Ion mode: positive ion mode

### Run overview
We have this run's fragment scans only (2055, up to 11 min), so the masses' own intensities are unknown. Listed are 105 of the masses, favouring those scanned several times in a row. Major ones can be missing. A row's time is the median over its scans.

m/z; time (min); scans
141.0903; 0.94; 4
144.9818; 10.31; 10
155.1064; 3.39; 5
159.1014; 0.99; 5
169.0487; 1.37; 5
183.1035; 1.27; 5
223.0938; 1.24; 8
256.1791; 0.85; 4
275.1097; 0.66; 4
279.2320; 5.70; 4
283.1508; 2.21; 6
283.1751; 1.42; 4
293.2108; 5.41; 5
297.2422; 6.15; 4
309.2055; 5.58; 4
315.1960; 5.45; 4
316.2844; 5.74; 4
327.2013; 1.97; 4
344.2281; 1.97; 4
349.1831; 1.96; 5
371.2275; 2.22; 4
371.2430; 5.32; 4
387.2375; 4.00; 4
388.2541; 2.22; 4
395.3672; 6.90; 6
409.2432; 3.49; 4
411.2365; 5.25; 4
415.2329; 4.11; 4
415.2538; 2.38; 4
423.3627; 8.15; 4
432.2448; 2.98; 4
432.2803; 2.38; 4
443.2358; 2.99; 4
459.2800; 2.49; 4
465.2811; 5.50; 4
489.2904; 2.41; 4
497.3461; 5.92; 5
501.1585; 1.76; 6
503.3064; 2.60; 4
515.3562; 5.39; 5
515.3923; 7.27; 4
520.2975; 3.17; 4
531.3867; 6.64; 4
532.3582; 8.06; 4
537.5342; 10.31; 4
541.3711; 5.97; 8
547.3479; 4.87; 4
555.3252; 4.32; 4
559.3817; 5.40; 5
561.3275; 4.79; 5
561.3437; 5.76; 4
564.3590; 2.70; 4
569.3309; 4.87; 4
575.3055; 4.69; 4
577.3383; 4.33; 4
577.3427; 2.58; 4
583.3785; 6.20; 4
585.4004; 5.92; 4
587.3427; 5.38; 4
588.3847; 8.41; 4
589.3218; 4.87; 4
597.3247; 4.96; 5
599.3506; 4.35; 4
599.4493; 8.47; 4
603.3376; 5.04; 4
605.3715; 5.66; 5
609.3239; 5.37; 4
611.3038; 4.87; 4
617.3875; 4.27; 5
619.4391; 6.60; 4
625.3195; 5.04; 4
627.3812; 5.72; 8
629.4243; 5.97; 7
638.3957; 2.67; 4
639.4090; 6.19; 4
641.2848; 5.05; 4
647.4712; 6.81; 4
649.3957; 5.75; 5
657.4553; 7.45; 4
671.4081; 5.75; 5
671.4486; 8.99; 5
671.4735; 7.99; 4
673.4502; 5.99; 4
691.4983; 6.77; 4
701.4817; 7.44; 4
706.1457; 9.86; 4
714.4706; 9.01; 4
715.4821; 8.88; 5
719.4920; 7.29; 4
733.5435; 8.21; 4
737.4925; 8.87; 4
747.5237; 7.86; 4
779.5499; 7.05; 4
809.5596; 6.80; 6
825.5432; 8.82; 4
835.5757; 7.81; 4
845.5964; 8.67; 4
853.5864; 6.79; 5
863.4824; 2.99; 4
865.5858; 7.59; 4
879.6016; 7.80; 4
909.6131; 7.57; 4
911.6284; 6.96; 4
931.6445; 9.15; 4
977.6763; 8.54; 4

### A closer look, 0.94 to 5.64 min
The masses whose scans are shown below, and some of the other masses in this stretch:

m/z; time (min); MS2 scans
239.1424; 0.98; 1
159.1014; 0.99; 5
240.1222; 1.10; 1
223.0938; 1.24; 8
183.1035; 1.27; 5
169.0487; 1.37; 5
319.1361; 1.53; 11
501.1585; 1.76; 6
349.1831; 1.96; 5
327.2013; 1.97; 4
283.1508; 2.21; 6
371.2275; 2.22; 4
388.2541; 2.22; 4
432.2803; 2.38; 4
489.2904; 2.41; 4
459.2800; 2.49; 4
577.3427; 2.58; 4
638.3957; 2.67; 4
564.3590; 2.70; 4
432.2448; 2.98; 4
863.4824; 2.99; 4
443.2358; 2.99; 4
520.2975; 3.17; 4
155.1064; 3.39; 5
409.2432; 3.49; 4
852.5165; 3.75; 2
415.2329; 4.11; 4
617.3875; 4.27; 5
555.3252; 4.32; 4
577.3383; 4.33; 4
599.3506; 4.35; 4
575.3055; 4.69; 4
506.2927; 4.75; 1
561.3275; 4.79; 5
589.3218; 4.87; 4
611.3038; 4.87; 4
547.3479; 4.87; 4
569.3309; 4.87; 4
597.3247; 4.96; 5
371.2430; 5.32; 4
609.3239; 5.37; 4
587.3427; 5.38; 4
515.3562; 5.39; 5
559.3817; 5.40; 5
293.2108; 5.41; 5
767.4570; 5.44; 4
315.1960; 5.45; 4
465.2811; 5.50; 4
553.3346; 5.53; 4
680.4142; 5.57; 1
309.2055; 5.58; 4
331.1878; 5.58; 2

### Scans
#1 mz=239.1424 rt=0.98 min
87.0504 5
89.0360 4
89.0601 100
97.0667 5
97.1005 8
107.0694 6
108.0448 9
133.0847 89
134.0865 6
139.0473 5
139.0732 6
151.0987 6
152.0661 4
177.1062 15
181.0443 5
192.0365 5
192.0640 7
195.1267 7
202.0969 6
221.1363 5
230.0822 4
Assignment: By mass alone: 107.0694 C4H11O3+, 89.0601 C4H9O2+. Often a marker: 89.0601 (polyethylene glycol unit); isomers are possible.

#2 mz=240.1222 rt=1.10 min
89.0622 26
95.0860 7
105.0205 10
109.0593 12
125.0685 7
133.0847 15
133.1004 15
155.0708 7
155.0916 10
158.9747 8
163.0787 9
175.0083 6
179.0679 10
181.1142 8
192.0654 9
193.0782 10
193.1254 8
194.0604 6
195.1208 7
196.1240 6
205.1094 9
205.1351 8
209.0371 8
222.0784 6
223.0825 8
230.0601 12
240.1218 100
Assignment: By mass alone: 133.1004 C10H13+, 95.0860 C7H11+.

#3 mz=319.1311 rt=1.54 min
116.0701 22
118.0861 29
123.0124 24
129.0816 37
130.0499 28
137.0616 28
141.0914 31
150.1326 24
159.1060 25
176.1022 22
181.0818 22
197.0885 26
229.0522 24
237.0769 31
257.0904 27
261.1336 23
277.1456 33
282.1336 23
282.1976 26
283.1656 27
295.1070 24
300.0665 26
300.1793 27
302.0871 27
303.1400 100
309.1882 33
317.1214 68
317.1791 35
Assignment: By mass alone: 141.0914 C8H13O2+, 130.0499 C5H8NO3+, 118.0861 C5H12NO2+, 116.0701 C5H10NO2+.

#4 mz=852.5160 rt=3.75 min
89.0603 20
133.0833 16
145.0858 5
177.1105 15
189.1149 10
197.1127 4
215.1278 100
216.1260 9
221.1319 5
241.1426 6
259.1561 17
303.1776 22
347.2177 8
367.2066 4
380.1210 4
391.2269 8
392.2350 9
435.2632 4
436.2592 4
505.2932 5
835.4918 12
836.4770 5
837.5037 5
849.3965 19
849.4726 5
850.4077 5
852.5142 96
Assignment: Best ion formula, uncertain: C38H78NO19+.
Possible structures for C38H74O19 [M+NH4]+ (probability): O=C(O)CCCCCCCC(=O)OCCOCCOCCOCCOCCOCCOCCOCCOCCOCCOCCOCCOCCOCC(O)CO (in silico) (16%); other (84%)
Annotated peaks: 89.0603 = C4H9O2+; 145.0858 = C7H13O3+; 215.1278 = C11H19O4+; 221.1319 = C17H17+; 241.1426 = C13H21O4+; 259.1561 = C16H21NO2+•; 367.2066 = C27H27O+; 391.2269 = C26H31O3+; 392.2350 = C29H30N+; 835.4918 = C38H75O19+ (NH3 lost); 852.5142 = precursor

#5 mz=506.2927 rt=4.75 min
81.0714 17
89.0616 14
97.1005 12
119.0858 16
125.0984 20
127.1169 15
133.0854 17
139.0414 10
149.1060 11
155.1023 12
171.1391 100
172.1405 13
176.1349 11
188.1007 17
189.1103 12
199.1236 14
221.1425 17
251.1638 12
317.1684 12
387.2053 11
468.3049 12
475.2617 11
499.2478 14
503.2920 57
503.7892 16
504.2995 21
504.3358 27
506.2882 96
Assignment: By mass alone: 119.0858 C9H11+, 97.1005 C7H13+.

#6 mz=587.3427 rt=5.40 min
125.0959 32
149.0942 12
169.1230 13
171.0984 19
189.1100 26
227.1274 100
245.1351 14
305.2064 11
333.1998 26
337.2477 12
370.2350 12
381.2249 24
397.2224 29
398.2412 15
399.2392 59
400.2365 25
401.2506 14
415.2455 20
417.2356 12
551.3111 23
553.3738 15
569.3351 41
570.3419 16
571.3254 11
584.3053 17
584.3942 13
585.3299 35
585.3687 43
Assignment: Best ion formula, uncertain: C30H51O11+. This scan alone may not settle the call.

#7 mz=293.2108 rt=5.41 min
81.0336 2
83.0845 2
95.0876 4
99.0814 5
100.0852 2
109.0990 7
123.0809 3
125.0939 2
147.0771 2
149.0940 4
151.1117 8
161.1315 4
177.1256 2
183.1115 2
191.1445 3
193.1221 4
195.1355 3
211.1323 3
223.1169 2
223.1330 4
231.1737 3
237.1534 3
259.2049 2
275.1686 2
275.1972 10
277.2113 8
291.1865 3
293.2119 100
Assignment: Best ion formula, uncertain: C18H29O3+.

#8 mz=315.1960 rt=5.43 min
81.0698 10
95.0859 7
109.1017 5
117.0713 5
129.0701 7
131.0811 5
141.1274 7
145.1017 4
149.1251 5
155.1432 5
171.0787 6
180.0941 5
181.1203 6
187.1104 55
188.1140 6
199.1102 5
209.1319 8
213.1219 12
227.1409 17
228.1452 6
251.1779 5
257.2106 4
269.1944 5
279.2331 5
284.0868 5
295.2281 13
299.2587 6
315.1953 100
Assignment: C20H27O3+; most likely C20H26O3 as [M+H]+. No structure assigned.

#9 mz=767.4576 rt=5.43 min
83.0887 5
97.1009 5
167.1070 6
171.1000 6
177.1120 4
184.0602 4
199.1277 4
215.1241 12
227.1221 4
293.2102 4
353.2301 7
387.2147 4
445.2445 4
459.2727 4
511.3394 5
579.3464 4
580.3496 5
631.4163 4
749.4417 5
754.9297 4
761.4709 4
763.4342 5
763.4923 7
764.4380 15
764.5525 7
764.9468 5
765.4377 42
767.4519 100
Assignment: By mass alone: 167.1070 C10H15O2+, 97.1009 C7H13+.

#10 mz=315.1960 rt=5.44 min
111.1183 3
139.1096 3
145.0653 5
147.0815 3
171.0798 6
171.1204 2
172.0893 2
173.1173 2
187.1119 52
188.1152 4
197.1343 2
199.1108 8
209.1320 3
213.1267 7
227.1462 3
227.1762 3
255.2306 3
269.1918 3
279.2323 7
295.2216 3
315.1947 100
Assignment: [M+H]+ of C20H26O3; a weak lead is CC(C)c1ccc2c(c1)C(=O)CC1C(C)(C(=O)O)CCCC21C or something close to it. This scan alone may not settle the call.
Possible structures for C20H26O3 [M+H]+ (probability): CC(C)c1ccc2c(c1)C(=O)CC1C(C)(C(=O)O)CCCC21C (39%); CCc1c(C)ccc2c1C(=O)CC1C(C)(C(=O)O)CCCC21C (4%); other (57%)
Annotated peaks: 145.0653 = C10H9O+ (C10H18O2 lost); 171.0798 = C12H11O+ (C8H16O2 lost); 173.1173 = C9H17O3+ (C11H10 lost); 187.1119 = C13H15O+ (C7H12O2 lost); 199.1108 = C14H15O+ (C6H12O2 lost); 209.1320 = C16H17+ (C4H10O3 lost); 213.1267 = C15H17O+ (C5H10O2 lost); 315.1947 = precursor

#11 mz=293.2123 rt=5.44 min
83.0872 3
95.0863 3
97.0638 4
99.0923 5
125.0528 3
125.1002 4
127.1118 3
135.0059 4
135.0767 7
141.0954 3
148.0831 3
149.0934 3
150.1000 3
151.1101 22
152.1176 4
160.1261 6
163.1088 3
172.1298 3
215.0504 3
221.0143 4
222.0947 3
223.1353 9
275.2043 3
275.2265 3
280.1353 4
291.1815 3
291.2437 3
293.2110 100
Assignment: Composition C18H29O3+; not identified further. This scan alone may not settle the call.

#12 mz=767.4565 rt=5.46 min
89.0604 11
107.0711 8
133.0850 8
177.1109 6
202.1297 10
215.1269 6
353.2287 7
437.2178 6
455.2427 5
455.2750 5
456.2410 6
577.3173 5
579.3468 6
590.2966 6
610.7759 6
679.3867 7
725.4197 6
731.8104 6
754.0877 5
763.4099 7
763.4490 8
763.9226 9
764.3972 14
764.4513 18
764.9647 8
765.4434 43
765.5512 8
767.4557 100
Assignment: Best ion formula, uncertain: C41H67O13+.

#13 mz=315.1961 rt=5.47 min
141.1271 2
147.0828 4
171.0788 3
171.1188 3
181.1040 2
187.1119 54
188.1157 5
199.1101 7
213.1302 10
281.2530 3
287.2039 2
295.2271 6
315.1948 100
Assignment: [M+H]+ of C20H26O3; a weak lead is CC(C)c1ccc2c(c1)C(=O)CC1C(C)(C(=O)O)CCCC21C or something close to it. This scan alone may not settle the call.
Possible structures for C20H26O3 [M+H]+ (probability): CC(C)c1ccc2c(c1)C(=O)CC1C(C)(C(=O)O)CCCC21C (39%); other (61%)
Annotated peaks: 141.1271 = C9H17O+ (C11H10O2 lost); 187.1119 = C13H15O+ (C7H12O2 lost); 315.1948 = precursor

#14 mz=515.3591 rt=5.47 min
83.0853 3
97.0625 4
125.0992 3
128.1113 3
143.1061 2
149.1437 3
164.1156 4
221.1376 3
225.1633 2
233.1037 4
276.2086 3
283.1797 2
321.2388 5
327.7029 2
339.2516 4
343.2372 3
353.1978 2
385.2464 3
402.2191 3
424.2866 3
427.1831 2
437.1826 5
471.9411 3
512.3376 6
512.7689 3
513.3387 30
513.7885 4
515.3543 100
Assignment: Best ion formula, uncertain: C28H51O8+. This scan alone may not settle the call.

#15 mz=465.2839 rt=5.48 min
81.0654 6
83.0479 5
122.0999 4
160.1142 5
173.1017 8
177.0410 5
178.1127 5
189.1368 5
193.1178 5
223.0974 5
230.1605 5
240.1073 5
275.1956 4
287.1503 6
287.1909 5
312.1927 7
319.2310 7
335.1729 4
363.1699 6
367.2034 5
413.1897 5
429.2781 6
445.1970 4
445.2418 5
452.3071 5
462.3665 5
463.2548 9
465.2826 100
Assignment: Best ion formula, uncertain: C26H41O7+. This scan alone may not settle the call.

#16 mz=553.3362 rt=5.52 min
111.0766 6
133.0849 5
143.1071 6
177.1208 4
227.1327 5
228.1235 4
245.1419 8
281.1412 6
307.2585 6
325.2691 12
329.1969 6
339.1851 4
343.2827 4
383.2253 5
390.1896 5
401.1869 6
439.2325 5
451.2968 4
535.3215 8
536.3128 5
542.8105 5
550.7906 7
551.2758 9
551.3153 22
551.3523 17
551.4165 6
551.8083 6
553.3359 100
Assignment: By mass alone: 143.1071 C8H15O2+.

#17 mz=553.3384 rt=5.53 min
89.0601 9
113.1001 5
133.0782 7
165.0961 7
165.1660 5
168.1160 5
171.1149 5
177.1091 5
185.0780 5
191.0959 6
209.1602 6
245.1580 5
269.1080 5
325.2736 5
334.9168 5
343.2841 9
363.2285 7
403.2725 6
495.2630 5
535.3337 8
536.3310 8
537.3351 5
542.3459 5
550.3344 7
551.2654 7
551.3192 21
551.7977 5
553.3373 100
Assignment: By mass alone: 89.0601 C4H9O2+. Often a marker: 89.0601 (polyethylene glycol unit); isomers are possible.

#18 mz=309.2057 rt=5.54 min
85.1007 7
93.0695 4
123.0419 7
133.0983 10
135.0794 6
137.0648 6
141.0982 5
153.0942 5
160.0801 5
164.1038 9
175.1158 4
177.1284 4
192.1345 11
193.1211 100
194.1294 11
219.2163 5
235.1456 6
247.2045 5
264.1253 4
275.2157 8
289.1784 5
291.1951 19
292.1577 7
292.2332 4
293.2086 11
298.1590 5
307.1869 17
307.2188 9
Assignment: C18H29O4+; most likely C18H28O4 as [M+H]+. No structure assigned.
Annotated peaks: 85.1007 = C6H13+; 93.0695 = C7H9+; 135.0794 = C9H11O+ (C9H18O3 lost); 193.1211 = C12H17O2+ (C6H12O2 lost); 194.1294 = C12H18O2+•; 247.2045 = C17H27O+ (CH2O3 lost); 291.1951 = C18H27O3+ (H2O lost)

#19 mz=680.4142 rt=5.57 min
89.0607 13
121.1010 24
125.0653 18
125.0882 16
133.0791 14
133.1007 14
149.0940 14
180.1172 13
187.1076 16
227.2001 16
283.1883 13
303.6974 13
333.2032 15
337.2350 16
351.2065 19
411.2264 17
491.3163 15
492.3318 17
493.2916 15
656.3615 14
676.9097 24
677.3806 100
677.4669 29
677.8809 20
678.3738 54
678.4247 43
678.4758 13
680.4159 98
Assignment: By mass alone: 133.1007 C10H13+, 121.1010 C9H13+.

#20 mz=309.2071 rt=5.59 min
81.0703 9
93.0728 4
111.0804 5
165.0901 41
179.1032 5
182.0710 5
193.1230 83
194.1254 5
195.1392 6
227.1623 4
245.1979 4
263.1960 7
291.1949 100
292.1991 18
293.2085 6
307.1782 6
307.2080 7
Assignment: Composition C18H29O4+; not identified further. This scan alone may not settle the call.
Annotated peaks: 81.0703 = C6H9+; 111.0804 = C7H11O+ (C11H18O3 lost); 165.0901 = C10H13O2+ (C8H16O2 lost); 291.1949 = C18H27O3+ (H2O lost)

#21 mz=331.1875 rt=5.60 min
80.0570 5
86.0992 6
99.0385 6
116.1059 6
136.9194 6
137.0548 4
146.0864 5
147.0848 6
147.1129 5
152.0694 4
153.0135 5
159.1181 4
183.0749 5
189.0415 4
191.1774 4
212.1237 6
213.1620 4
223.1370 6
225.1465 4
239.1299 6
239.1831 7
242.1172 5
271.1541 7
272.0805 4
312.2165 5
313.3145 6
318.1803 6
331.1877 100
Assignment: Comes out with scan 18, and the two masses fit one molecule, C18H28O4, as [M+H]+ there and [M+Na]+ here. That would make the ion C18H28NaO4+.

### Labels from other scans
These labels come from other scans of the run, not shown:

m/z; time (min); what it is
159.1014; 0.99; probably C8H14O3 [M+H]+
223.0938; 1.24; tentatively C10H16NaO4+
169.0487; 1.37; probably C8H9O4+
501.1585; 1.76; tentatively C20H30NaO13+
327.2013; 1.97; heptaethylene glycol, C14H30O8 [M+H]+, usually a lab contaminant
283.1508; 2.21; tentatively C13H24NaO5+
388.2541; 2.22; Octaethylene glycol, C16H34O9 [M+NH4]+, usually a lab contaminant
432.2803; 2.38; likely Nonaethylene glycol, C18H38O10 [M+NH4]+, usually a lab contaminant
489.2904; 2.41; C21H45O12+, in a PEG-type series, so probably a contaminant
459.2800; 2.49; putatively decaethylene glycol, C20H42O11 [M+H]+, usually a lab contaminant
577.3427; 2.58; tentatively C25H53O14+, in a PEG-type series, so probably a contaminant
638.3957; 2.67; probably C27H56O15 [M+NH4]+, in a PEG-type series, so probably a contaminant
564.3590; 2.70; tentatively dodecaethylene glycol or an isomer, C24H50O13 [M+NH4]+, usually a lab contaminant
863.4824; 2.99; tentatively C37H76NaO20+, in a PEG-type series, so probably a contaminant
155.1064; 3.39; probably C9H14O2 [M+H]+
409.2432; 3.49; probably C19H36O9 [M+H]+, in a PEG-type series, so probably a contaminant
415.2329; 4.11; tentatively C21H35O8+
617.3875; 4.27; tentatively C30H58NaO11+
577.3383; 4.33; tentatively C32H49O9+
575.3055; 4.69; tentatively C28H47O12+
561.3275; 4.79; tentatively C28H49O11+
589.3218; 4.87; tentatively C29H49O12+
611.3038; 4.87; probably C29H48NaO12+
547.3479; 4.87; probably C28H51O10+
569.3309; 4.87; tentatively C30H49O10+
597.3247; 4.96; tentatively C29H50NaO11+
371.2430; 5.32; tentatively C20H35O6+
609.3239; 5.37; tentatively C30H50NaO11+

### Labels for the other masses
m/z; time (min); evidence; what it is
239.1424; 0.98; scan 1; unknown
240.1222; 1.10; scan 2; unknown
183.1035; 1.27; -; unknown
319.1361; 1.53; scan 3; unknown
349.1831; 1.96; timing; probably [M+Na]+ of the molecule that gives 327.2013 (heptaethylene glycol), usually a lab contaminant
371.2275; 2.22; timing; probably [M+H]+ of the molecule that gives 388.2541 (Octaethylene glycol), usually a lab contaminant
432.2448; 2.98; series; likely a PEG-type polymer or detergent, in a series 44.026 Da apart in neutral mass
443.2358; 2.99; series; likely a PEG-type polymer or detergent, in a series 44.026 Da apart in neutral mass
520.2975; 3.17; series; likely a PEG-type polymer or detergent, in a series 44.026 Da apart in neutral mass
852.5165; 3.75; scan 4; tentatively C38H78NO19+, in a PEG-type series, so probably a contaminant
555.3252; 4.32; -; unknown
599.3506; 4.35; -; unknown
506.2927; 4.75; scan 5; unknown
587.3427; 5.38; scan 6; tentatively C30H51O11+
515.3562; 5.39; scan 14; tentatively C28H51O8+
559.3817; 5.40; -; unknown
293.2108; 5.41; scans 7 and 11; tentatively C18H29O3+
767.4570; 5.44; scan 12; tentatively C41H67O13+
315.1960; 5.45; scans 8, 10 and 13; tentatively CC(C)c1ccc2c(c1)C(=O)CC1C(C)(C(=O)O)CCCC21C or an isomer, C20H26O3 [M+H]+
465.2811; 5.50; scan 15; tentatively C26H41O7+
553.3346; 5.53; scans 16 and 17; unknown
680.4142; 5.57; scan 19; unknown
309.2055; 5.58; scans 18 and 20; probably C18H28O4 [M+H]+
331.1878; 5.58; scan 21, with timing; probably [M+Na]+ of the molecule that gives 309.2055 (C18H28O4)

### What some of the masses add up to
- At 1.97 min, 2 masses probably come from one molecule, heptaethylene glycol (C14H30O8), usually a lab contaminant: 327.2013 [M+H]+ and 349.1831 [M+Na]+.
- At 2.22 min, 2 masses probably come from one molecule, Octaethylene glycol (C16H34O9), usually a lab contaminant: 388.2541 [M+NH4]+ and 371.2275 [M+H]+.
- At 5.58 min, 2 masses probably come from one molecule, C18H28O4: 309.2055 [M+H]+ and 331.1878 [M+Na]+.